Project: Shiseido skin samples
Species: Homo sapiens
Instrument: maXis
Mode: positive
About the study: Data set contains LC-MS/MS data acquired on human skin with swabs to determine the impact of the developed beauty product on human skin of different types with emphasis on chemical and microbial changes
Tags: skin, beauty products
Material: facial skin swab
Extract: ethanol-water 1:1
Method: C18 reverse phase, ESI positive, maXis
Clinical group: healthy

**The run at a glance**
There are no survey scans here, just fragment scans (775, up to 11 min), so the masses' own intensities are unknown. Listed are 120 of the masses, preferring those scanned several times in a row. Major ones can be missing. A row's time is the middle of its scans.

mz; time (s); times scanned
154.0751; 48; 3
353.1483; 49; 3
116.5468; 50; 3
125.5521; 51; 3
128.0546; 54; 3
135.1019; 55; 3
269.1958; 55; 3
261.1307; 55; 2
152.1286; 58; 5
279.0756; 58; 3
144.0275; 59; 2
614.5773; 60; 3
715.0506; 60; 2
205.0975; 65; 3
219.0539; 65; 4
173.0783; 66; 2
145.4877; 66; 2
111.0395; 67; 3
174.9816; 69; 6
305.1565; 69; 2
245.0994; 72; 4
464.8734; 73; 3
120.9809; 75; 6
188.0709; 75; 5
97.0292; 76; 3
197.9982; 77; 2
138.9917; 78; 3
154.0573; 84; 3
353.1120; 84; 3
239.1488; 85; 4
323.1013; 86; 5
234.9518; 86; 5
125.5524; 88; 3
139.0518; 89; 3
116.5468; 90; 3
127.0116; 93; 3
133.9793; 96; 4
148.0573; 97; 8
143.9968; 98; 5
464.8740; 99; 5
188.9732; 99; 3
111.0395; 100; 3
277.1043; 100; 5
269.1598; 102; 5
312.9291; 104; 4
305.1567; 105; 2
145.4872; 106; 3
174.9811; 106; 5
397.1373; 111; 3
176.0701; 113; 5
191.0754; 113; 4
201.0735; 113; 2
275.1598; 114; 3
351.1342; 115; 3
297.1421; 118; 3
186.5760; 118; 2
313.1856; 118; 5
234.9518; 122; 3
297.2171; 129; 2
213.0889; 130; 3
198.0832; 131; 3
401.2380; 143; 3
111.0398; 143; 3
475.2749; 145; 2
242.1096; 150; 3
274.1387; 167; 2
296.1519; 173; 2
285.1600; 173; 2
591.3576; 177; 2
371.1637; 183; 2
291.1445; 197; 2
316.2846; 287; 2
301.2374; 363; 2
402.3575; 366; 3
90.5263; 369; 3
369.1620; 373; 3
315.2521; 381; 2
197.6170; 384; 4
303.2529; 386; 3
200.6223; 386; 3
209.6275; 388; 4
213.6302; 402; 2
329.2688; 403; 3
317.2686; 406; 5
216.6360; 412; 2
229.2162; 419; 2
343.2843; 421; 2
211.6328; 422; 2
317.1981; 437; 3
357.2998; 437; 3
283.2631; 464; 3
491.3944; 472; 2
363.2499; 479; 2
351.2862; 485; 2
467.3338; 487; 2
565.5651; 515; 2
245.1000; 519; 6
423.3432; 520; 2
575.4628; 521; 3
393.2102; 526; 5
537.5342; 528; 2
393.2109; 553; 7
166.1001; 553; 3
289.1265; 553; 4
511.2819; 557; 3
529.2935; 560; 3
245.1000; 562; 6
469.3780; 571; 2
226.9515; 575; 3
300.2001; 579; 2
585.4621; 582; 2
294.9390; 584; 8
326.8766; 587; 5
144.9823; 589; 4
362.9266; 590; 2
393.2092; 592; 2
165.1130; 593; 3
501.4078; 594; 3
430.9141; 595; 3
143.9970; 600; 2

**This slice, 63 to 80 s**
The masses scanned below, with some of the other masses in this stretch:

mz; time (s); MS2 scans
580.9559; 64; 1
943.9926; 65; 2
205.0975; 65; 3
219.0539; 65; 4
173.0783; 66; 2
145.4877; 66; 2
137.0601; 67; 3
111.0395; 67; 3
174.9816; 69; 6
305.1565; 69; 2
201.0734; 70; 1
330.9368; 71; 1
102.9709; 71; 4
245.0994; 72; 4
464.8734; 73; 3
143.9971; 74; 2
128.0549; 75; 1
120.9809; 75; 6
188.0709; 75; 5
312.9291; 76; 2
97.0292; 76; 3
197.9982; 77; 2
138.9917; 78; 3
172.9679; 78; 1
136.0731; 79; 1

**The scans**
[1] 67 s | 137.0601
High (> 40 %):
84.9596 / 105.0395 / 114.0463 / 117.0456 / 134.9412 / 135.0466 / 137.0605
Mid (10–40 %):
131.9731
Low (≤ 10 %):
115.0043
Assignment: Ion formula C8H9O2+; adduct and structure open. This scan alone may not settle the call. Much of the strong signal is not assigned to this ion.

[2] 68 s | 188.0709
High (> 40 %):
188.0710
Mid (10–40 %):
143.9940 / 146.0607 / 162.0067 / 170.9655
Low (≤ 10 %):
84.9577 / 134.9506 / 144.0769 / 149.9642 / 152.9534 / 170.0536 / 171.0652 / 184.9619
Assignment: Ion formula C11H10NO2+; adduct and structure open. This scan alone may not settle the call.

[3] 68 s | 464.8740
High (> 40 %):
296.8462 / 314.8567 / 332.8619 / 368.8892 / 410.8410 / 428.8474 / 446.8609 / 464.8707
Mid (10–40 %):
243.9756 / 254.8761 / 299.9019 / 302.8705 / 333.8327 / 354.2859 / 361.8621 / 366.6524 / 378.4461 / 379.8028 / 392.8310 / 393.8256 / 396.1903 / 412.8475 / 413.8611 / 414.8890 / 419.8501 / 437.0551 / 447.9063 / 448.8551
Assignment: Mass differences fit H2O to 446.8609, CH3NO to 419.8501, 3 H2O to 410.8410. No confident formula. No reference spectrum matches.

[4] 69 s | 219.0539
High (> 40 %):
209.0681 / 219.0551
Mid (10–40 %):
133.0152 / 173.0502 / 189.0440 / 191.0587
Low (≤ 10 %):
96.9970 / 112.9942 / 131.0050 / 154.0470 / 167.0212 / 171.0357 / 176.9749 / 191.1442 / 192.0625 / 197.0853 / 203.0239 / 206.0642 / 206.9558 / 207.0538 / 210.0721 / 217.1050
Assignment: Likely calcium adduct ion: CaC7H15O5+. This scan alone may not settle the call. Confidence 0.90.

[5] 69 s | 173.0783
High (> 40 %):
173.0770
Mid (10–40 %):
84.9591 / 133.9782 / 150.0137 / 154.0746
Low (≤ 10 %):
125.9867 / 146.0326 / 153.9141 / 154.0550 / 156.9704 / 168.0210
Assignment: Tentative composition C6H14NaO4+. This ion alone may not settle the call.

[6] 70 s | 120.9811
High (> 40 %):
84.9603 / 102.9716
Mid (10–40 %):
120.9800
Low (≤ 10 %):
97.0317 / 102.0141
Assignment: Mass differences fit H2O to 102.9716, 2 H2O to 84.9603. No confident formula. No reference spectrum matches.

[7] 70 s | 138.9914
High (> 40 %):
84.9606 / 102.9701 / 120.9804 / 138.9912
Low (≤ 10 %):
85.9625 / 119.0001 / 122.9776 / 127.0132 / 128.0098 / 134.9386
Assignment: Likely calcium adduct ion: CaCH7O5+. Confidence 0.79.

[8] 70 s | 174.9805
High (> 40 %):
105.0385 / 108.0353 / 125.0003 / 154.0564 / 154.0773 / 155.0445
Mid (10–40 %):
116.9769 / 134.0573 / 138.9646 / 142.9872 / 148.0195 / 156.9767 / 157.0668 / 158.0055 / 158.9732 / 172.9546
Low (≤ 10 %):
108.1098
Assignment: Likely inorganic or metal-containing ion. This scan alone may not settle the call. Confidence 0.72.

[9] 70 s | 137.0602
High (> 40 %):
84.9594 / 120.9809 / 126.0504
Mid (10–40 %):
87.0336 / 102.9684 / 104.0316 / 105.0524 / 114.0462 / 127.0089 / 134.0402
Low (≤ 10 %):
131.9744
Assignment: Ion formula C8H9O2+; adduct and structure open. This scan alone may not settle the call. Much of the strong signal is not assigned to this ion.

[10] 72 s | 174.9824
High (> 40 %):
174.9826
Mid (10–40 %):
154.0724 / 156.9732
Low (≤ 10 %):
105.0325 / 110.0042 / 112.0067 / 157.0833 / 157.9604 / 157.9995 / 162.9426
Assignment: Likely inorganic or metal-containing ion. This scan alone may not settle the call. Confidence 0.73.

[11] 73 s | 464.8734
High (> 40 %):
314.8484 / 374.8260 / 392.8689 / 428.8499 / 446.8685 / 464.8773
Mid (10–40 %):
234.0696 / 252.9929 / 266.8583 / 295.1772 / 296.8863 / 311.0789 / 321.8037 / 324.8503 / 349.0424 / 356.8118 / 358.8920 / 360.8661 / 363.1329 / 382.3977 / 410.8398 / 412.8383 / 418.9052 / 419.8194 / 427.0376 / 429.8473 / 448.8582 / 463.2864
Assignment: Mass differences fit 2 H2O to 428.8499, C2H7N to 419.8194, 3 H2O to 410.8398. No confident formula. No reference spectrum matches.

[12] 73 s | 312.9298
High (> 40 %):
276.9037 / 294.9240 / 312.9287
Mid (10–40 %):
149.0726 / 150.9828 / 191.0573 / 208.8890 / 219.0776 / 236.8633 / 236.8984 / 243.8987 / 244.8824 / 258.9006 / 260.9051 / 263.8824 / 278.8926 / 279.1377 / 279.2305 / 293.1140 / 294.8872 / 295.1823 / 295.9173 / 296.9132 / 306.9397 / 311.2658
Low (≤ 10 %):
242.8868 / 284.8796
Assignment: Likely inorganic or metal-containing ion. This scan alone may not settle the call. Confidence 0.70.

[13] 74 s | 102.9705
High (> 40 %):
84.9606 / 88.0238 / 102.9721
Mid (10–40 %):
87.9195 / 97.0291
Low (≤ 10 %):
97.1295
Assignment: Likely inorganic or metal-containing ion. This scan alone may not settle the call. Confidence 0.77.

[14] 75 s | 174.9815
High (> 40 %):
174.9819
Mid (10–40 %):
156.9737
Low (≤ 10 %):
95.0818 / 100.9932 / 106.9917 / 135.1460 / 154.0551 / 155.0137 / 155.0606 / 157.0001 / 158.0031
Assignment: Likely inorganic or metal-containing ion. This scan alone may not settle the call. Confidence 0.60.

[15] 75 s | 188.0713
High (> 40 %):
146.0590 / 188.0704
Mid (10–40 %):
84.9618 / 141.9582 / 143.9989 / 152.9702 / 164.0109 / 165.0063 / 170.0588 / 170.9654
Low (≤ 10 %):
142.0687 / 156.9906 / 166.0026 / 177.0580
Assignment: Tentative composition C11H10NO2+.

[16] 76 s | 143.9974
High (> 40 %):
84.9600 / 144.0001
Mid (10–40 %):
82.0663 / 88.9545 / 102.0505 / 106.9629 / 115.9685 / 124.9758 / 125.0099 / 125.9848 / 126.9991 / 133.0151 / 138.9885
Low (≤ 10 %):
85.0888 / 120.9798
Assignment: Likely inorganic or metal-containing ion. This scan alone may not settle the call. Confidence 0.78.

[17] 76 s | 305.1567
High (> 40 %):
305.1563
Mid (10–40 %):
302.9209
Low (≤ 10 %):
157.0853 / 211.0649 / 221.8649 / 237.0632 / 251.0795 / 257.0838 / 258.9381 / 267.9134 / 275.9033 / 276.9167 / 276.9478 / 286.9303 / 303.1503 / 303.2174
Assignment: Tentative composition C12H26NaO7+. This ion alone may not settle the call.

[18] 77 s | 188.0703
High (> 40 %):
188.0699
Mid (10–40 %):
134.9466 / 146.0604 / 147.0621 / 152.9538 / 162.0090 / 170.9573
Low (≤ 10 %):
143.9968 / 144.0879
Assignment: Tentative composition C11H10NO2+.

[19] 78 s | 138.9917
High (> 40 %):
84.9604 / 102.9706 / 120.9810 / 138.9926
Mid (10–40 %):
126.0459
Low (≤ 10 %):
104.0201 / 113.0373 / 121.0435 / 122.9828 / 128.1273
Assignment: Likely calcium adduct ion: CaCH7O5+. Confidence 0.79.

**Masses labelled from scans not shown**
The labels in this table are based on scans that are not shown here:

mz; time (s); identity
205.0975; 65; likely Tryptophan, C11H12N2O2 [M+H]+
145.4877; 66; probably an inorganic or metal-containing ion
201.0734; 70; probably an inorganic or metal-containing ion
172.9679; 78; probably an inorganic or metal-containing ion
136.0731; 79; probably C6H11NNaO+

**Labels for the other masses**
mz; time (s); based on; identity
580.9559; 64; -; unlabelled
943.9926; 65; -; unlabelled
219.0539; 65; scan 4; probably a calcium adduct ion
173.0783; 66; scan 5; tentatively C6H14NaO4+
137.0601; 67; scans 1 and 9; probably C8H9O2+ (the spectrum may be mixed)
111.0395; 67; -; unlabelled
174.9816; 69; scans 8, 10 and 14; probably an inorganic or metal-containing ion
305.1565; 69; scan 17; tentatively C12H26NaO7+
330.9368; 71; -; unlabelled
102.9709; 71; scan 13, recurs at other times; probably an inorganic or metal-containing ion (perhaps background, or a peak's tail)
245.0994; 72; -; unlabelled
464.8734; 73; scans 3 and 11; unlabelled
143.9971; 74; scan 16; probably an inorganic or metal-containing ion
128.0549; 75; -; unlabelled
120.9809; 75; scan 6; unlabelled
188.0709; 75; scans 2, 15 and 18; probably C11H10NO2+
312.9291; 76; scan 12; probably an inorganic or metal-containing ion
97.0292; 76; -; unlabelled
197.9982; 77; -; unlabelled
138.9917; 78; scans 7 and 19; probably a calcium adduct ion